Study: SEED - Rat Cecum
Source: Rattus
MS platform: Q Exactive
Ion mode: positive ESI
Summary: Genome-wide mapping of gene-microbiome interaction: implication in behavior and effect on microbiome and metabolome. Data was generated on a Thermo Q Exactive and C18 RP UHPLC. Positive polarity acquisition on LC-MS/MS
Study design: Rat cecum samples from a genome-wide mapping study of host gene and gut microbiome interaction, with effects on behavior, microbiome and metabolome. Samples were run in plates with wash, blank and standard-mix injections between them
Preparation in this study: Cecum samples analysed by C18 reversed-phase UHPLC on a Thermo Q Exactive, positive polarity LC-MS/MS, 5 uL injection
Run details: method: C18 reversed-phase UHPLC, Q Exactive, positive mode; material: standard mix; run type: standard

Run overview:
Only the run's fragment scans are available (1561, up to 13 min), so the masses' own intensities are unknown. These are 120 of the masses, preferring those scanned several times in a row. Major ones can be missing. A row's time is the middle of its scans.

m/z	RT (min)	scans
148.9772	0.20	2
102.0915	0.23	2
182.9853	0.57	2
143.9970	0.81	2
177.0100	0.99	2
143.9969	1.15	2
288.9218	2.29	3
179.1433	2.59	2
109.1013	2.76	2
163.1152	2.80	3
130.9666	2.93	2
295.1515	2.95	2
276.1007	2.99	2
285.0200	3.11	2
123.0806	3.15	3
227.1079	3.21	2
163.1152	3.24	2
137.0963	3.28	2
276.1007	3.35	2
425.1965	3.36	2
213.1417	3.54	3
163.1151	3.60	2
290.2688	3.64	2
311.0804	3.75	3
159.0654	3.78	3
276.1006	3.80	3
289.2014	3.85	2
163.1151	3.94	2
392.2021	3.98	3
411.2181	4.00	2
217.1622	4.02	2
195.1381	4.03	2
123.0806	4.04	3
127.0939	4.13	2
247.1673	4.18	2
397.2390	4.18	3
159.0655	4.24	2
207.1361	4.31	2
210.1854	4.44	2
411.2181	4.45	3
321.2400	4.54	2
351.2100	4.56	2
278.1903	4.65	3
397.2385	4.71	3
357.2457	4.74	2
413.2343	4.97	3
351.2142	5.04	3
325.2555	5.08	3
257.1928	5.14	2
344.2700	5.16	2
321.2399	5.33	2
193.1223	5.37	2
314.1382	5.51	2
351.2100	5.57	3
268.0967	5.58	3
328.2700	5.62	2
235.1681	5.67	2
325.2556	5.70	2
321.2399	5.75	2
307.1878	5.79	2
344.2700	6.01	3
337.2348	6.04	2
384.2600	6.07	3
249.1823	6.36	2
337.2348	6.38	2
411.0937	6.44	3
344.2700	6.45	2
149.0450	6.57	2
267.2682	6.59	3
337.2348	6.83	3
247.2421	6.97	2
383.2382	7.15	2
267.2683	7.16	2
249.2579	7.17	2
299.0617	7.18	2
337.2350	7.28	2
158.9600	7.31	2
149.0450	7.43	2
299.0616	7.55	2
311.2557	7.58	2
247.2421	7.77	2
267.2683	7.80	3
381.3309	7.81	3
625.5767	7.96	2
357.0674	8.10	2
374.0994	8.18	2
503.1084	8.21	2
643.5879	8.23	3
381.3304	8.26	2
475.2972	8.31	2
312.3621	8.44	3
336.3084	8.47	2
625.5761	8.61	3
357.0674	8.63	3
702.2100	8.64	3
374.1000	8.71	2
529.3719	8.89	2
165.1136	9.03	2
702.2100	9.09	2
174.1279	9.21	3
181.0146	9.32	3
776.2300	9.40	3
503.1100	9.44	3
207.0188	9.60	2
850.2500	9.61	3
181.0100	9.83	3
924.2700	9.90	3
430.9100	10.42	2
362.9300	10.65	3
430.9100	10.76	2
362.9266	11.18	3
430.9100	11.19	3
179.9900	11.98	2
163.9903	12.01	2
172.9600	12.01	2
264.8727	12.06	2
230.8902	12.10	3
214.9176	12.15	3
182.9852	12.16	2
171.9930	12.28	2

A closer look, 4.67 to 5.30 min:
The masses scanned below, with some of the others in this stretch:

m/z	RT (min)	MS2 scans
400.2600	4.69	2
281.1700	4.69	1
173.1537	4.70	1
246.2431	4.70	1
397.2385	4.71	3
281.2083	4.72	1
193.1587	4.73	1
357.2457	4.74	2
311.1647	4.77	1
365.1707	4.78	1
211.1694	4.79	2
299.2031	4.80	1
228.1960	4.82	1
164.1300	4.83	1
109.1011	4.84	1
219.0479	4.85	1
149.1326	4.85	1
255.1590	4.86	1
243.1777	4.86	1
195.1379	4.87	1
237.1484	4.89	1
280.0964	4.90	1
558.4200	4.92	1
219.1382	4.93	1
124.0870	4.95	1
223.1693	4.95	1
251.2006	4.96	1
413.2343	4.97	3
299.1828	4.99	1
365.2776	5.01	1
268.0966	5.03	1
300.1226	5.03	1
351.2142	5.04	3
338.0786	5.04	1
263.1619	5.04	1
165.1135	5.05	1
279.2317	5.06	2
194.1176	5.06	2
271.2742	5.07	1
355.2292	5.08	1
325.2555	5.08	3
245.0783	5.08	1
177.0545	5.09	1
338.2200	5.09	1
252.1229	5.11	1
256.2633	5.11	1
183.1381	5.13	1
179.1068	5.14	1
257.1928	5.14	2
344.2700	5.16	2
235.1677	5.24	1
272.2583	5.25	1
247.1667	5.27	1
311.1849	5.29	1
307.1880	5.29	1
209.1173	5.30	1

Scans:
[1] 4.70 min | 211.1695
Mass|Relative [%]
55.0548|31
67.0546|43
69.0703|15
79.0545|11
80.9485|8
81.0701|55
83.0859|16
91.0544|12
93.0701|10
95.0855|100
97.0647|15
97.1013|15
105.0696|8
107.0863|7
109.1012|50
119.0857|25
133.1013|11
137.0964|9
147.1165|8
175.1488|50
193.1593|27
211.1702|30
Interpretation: Probably FA 13:1;O, C13H24O3, as [M+H-H2O]+. Estimated probability 0.72.
Assigned peaks: 55.0548 C4H7+ (C9H16O2 lost); 67.0546 C5H7+ (C8H16O2 lost); 69.0703 C5H9+ (C8H14O2 lost); 79.0545 C6H7+ (C7H16O2 lost); 81.0701 C6H9+ (C7H14O2 lost); 83.0859 C6H11+ (C7H12O2 lost); 91.0544 C7H7+; 93.0701 C7H9+ (C6H14O2 lost); 95.0855 C7H11+ (C6H12O2 lost); 97.0647 C6H9O+ (C7H14O lost); 97.1013 C7H13+ (C6H10O2 lost); 105.0696 C8H9+; 107.0863 C8H11+ (C5H12O2 lost); 109.1012 C8H13+ (C5H10O2 lost); 133.1013 C10H13+; 137.0964 C9H13O+ (C4H10O lost); 147.1165 C11H15+; 175.1488 C13H19+ (2 H2O lost); 193.1593 C13H21O+ (H2O lost); 211.1702 C13H23O2+ precursor

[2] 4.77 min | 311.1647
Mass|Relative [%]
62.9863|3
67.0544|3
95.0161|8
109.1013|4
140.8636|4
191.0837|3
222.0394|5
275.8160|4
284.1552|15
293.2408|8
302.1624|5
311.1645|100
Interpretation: Fragments with one fitting formula: 109.1013 C8H13+, 67.0544 C5H7+. Formula: undetermined. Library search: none.

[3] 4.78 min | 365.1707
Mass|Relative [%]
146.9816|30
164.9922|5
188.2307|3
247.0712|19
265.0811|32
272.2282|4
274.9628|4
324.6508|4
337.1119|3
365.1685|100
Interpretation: Likely bis(2-butoxyethyl) 2-hydroxyethyl phosphate, CCCCOCCOP(=O)(OCCO)OCCOCCCC (C14H31O7P, [M+Na]+). Estimated probability 0.72. Class: Organic phosphoric acids and derivatives.
Structure candidates for C14H31O7P [M+Na]+, most likely first: 0.72 bis(2-butoxyethyl) 2-hydroxyethyl phosphate, CCCCOCCOP(=O)(OCCO)OCCOCCCC; 0.28 not listed
Assigned peaks: 146.9816 C2H5NaO4P+; 164.9922 C2H7NaO5P+; 247.0712 C8H17NaO5P+ (C6H14O2 lost); 265.0811 C8H19NaO6P+ (C6H12O lost); 365.1685 C14H31NaO7P+ precursor

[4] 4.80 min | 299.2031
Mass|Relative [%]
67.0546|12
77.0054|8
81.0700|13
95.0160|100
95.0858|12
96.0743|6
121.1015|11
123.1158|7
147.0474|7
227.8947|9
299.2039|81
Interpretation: Fragments with one fitting formula: 121.1015 C9H13+, 95.0858 C7H11+, 81.0700 C6H9+, 67.0546 C5H7+. Tentative formulas, best first: C17H31O2S+ 0.13. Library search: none.

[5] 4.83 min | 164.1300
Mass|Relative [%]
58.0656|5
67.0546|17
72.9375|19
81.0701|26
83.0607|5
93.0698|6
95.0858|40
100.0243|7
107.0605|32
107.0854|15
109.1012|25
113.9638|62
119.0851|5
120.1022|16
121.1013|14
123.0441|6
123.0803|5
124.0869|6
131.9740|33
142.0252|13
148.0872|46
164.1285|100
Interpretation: Fragments with one fitting formula: 121.1013 C9H13+, 120.1022 C5H14NO2+, 119.0851 C9H11+, 109.1012 C8H13+, 107.0854 C8H11+, 107.0605 C6H7N2+, 95.0858 C7H11+, 93.0698 C7H9+, 58.0656 C3H8N+. Formula: undetermined. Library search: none.

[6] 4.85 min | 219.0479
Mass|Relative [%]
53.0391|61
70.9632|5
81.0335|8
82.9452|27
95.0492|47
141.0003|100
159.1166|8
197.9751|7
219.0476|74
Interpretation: Likely Diphenylsulfone, O=S(=O)(c1ccccc1)c1ccccc1 (C12H10O2S, [M+H]+). Estimated probability 0.86.
Structure candidates for C12H10O2S [M+H]+, most likely first: 0.86 Diphenylsulfone, O=S(=O)(c1ccccc1)c1ccccc1; 0.14 not listed
Assigned peaks: 53.0391 C4H5+ (C8H6O2S lost); 81.0335 C5H5O+ (C7H6OS lost); 95.0492 C6H7O+ (C6H4OS lost); 141.0003 C6H5O2S+ from *S(=O)(=O)c1ccccc1; 219.0476 C12H11O2S+ precursor

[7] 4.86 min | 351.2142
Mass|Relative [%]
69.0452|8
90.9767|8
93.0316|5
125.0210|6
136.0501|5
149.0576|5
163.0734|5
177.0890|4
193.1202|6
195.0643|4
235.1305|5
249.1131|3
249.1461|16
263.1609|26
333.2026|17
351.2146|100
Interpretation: Tentative composition C18H32NaO5+. A better scan would help confirm this. Estimated probability 0.69.
Assigned peaks: 93.0316 C4H6NaO+; 125.0210 C4H6NaO3+; 149.0576 C7H10NaO2+; 163.0734 C8H12NaO2+ (C10H20O3 lost); 177.0890 C9H14NaO2+ (C9H18O3 lost); 193.1202 C10H18NaO2+ (C8H14O3 lost); 235.1305 C12H20NaO3+ (C6H12O2 lost); 249.1461 C13H22NaO3+ (C5H10O2 lost); 263.1609 C14H24NaO3+ (C4H8O2 lost); 333.2026 C18H30NaO4+ (H2O lost); 351.2146 C18H32NaO5+ precursor

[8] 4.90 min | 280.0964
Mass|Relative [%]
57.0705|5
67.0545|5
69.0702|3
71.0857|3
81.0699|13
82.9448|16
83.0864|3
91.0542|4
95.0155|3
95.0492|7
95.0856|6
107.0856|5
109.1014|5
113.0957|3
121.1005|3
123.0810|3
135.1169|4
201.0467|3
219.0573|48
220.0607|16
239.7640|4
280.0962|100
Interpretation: Fragments with one fitting formula: 123.0810 C8H11O+, 109.1014 C8H13+, 107.0856 C8H11+, 95.0856 C7H11+, 95.0492 C6H7O+, 91.0542 C7H7+, 83.0864 C6H11+, 81.0699 C6H9+, 71.0857 C5H11+, 69.0702 C5H9+, 67.0545 C5H7+, 57.0705 C4H9+. Formula: undetermined. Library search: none.

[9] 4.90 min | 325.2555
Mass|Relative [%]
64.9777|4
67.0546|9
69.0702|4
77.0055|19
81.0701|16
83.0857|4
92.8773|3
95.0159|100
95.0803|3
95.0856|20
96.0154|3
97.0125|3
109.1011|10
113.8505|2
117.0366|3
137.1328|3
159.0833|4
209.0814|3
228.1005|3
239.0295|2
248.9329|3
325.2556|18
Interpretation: Fragments with one fitting formula: 109.1011 C8H13+, 95.0856 C7H11+, 81.0701 C6H9+, 67.0546 C5H7+. Formula: undetermined. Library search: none.

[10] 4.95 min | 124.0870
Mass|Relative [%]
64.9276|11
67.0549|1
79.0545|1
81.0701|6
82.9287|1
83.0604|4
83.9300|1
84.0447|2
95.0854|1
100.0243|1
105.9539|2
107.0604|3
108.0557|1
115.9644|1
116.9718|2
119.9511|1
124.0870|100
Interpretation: Ion formula C6H10N3+; adduct and structure open.

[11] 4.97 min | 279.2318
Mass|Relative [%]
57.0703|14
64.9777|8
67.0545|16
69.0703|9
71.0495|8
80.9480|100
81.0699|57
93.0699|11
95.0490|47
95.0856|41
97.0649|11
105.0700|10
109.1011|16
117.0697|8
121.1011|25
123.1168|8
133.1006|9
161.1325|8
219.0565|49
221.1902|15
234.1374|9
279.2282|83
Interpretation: Ion formula C18H31O2+; adduct and structure open. Estimated probability 1.00.
Assigned peaks: 57.0703 C4H9+; 67.0545 C5H7+; 69.0703 C5H9+; 71.0495 C4H7O+; 81.0699 C6H9+ (C12H22O2 lost); 93.0699 C7H9+ (C11H22O2 lost); 95.0490 C6H7O+ (C12H24O lost); 95.0856 C7H11+ (C11H20O2 lost); 97.0649 C6H9O+ (C12H22O lost); 105.0700 C8H9+ (C10H22O2 lost); 109.1011 C8H13+ (C10H18O2 lost); 117.0697 C9H9+; 121.1011 C9H13+ (C9H18O2 lost); 123.1168 C9H15+ (C9H16O2 lost); 133.1006 C10H13+ (C8H18O2 lost); 161.1325 C12H17+ (C6H14O2 lost); 221.1902 C15H25O+ (C3H6O lost)

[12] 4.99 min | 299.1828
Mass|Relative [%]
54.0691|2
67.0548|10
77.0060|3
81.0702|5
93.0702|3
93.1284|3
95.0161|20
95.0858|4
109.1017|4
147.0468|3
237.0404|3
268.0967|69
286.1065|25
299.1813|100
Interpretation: Fragments with one fitting formula: 109.1017 C8H13+, 95.0858 C7H11+, 81.0702 C6H9+, 67.0548 C5H7+. Formula: undetermined. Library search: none.

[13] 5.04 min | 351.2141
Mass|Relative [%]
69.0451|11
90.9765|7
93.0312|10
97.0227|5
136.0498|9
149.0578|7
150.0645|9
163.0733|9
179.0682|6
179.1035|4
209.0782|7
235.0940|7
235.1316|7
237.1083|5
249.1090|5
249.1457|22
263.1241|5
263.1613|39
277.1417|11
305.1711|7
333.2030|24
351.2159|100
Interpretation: Neutral losses: H2O to 333.2030. Tentative formulas, best first: C16H27N6O3+ 0.76; C18H32NaO5+ 0.14. If right, neutral C16H26N6O3, [M+H]+. Assuming C16H27N6O3+: peaks explained: 333.2030 C16H25N6O2+, 305.1711 C14H21N6O2+, 277.1417 C12H17N6O2+, 263.1613 C12H19N6O+, 263.1241 C11H15N6O2+, 249.1457 C11H17N6O+, 249.1090 C10H13N6O2+, 235.0940 C9H11N6O2+, 209.0782 C7H9N6O2+, 179.1035 C7H11N6+, 179.0682 C6H7N6O+, 163.0733 C6H7N6+, 136.0498 C6H6N3O+, 69.0451 C3H5N2+. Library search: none.

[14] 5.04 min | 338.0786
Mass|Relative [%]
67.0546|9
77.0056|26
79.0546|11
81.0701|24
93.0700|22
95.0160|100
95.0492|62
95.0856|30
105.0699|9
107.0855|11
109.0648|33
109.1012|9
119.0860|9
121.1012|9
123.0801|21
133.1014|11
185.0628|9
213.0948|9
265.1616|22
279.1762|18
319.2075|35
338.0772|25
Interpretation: C17H17KNO4+; most likely C17H17NO4 as [M+K]+. No structure assigned. Another ion of the same compound would help confirm this. Estimated probability 0.90.
Assigned peaks: 67.0546 C5H7+; 79.0546 C6H7+; 81.0701 C6H9+; 93.0700 C7H9+; 95.0492 C6H7O+; 95.0856 C7H11+; 105.0699 C8H9+; 107.0855 C8H11+; 109.0648 C7H9O+; 109.1012 C8H13+; 119.0860 C9H11+; 121.1012 C9H13+; 123.0801 C8H11O+; 133.1014 C10H13+; 338.0772 C17H17KNO4+ precursor

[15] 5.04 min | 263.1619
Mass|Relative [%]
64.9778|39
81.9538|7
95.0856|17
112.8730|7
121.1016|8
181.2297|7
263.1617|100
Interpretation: Fragments with one fitting formula: 121.1016 C9H13+, 95.0856 C7H11+. Formula: undetermined. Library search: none.

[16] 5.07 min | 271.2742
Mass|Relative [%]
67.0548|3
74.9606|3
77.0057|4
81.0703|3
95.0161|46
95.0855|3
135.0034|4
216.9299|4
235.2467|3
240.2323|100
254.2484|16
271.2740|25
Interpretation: Tentatively N-[3-(methylamino)propyl]dodecanamide, CCCCCCCCCCCC(=O)NCCCNC or a related isomer (C16H34N2O, [M+H]+). Estimated probability 0.63.
Assigned peaks: 240.2323 C15H30NO+ (CH5N lost); 254.2484 C16H32NO+ (NH3 lost); 271.2740 C16H35N2O+ precursor

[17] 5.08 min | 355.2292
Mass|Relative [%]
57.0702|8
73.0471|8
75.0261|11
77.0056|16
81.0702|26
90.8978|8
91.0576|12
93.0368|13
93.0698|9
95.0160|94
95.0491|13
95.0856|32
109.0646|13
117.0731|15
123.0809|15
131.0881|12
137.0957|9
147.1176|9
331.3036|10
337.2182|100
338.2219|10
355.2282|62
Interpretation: Neutral losses: H2O to 337.2182. Fragments with one fitting formula: 147.1176 C11H15+, 123.0809 C8H11O+, 95.0856 C7H11+, 95.0491 C6H7O+, 93.0698 C7H9+, 81.0702 C6H9+, 57.0702 C4H9+. Tentative formulas, best first: C20H35O3S+ 0.19. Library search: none.

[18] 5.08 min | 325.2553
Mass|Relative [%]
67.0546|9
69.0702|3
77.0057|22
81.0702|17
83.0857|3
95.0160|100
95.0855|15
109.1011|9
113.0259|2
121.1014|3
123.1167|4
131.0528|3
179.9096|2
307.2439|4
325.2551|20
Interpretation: Fragments with one fitting formula: 109.1011 C8H13+, 95.0855 C7H11+, 81.0702 C6H9+, 67.0546 C5H7+. Formula: undetermined. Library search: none.

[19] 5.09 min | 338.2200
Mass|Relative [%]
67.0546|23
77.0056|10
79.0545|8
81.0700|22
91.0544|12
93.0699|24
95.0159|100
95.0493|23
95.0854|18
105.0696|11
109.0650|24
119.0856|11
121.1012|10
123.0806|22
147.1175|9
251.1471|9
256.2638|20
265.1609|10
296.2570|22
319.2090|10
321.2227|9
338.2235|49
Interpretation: Fragments with one fitting formula: 147.1175 C11H15+, 123.0806 C8H11O+, 121.1012 C9H13+, 119.0856 C9H11+, 109.0650 C7H9O+, 105.0696 C8H9+, 95.0854 C7H11+, 95.0493 C6H7O+, 93.0699 C7H9+, 91.0544 C7H7+, 81.0700 C6H9+, 79.0545 C6H7+, 67.0546 C5H7+. Formula: undetermined. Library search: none.

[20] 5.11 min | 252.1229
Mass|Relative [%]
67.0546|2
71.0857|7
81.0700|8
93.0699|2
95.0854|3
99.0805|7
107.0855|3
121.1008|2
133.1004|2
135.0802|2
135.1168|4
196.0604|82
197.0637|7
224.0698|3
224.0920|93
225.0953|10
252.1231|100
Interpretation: Tentatively CCOC(=O)c1cc(C(=O)OCC)c(C)nc1C or a related isomer (C13H17NO4, [M+H]+). Estimated probability 0.52.
Structure candidates for C13H17NO4 [M+H]+, most likely first: 0.41 CCOC(=O)c1cc(C(=O)OCC)c(C)nc1C; 0.08 diethyl 2-ethylpyridine-3,5-dicarboxylate, CCOC(=O)c1cnc(CC)c(C(=O)OCC)c1; 0.51 not listed
Assigned peaks: 71.0857 C5H11+ (C8H7NO4 lost); 81.0700 C6H9+ (C7H9NO4 lost); 99.0805 C6H11O+ (C7H7NO3 lost); 196.0604 C9H10NO4+ (C4H8 lost); 224.0920 C11H14NO4+ (C2H4 lost); 252.1231 C13H18NO4+ precursor

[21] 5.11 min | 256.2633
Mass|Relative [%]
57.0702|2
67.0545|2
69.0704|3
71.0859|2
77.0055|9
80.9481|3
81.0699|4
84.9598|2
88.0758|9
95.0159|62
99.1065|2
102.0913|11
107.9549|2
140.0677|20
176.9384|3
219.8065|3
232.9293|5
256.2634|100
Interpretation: C16H34NO+; most likely C16H33NO as [M+H]+. No structure assigned.

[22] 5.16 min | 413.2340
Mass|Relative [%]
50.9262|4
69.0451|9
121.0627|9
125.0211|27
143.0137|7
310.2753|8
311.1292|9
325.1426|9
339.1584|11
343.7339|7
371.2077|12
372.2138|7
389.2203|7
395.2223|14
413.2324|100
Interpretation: Neutral losses: H2O to 395.2223. Fragments with one fitting formula: 69.0451 C3H5N2+. Formula: undetermined. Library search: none.

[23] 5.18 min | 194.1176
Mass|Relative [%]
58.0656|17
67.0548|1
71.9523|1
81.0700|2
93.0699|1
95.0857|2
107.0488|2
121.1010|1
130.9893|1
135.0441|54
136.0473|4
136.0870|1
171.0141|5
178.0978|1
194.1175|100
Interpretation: Tentatively (4-carboxyphenyl)methyl-trimethylazanium, C[N+](C)(C)Cc1ccc(C(=O)O)cc1 (C11H16NO2, [M]+). Estimated probability 0.55.
Structure candidates for C11H16NO2 [M]+, most likely first: 0.55 (4-carboxyphenyl)methyl-trimethylazanium, C[N+](C)(C)Cc1ccc(C(=O)O)cc1; 0.06 (3-carboxyphenyl)methyl-trimethylazanium, C[N+](C)(C)Cc1cccc(C(=O)O)c1; 0.39 not listed
Assigned peaks: 58.0656 C3H8N+ (C8H8O2 lost); 135.0441 C8H7O2+ (C3H9N lost); 194.1175 C11H16NO2+ precursor

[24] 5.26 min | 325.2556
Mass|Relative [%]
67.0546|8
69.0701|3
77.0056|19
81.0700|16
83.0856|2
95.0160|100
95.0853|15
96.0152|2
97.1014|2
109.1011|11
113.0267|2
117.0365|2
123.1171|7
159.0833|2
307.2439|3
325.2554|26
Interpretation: Fragments with one fitting formula: 123.1171 C9H15+, 109.1011 C8H13+, 95.0853 C7H11+, 81.0700 C6H9+, 67.0546 C5H7+. Formula: undetermined. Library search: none.

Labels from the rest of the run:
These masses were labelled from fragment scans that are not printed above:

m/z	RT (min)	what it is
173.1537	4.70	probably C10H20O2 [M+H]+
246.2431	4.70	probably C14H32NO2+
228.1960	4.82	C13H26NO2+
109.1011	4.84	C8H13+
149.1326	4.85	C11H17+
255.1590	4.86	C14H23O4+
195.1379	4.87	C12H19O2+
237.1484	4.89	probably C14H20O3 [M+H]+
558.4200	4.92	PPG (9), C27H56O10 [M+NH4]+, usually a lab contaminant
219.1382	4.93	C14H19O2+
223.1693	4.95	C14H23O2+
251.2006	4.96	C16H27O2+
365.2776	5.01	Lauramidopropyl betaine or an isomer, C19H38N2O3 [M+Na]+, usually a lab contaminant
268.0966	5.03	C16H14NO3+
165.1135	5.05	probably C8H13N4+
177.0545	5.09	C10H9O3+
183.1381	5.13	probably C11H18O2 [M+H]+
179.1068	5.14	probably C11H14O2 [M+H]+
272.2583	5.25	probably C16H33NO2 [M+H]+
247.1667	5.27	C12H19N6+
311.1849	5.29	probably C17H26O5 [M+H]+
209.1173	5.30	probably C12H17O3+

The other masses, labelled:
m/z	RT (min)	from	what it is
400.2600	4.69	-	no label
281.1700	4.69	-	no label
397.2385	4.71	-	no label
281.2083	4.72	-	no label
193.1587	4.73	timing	probably [M+H-2H2O]+ of the molecule that gives 211.1694 (likely FA 13:1;O)
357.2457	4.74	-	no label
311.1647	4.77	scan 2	no label
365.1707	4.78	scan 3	likely bis(2-butoxyethyl) 2-hydroxyethyl phosphate, C14H31O7P [M+Na]+, usually a lab contaminant
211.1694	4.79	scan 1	likely FA 13:1;O, C13H24O3 [M+H-H2O]+
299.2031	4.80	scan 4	no label
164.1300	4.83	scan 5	no label
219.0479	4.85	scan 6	likely Diphenylsulfone, C12H10O2S [M+H]+, usually a lab contaminant
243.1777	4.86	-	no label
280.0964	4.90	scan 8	no label
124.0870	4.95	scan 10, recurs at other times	probably C6H10N3+ (perhaps background, or a peak's tail)
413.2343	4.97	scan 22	no label
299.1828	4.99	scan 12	no label
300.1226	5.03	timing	probably [M+H]+ of the molecule that gives 338.0786 (C17H17NO4)
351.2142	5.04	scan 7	tentatively C18H32NaO5+
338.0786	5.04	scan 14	probably C17H17NO4 [M+K]+
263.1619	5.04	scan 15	no label
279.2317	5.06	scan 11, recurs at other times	C18H31O2+ (perhaps background, or a peak's tail)
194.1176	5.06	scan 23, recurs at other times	tentatively (4-carboxyphenyl)methyl-trimethylazanium, C11H16NO2 [M]+, usually a lab contaminant (perhaps background, or a peak's tail)
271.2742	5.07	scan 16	tentatively N-[3-(methylamino)propyl]dodecanamide or an isomer, C16H34N2O [M+H]+, usually a lab contaminant
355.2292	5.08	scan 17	no label
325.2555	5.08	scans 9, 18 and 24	no label
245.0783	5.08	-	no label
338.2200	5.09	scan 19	no label
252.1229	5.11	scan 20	tentatively CCOC(=O)c1cc(C(=O)OCC)c(C)nc1C or an isomer, C13H17NO4 [M+H]+
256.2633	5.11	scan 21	probably C16H33NO [M+H]+
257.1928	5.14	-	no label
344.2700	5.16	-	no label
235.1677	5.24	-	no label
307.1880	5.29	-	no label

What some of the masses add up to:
- At 4.79 min, 2 masses probably come from one molecule, likely FA 13:1;O (C13H24O3): 211.1694 [M+H-H2O]+ and 193.1587 [M+H-2H2O]+.
- At 5.04 min, 2 masses probably come from one molecule, C17H17NO4: 338.0786 [M+K]+ and 300.1226 [M+H]+.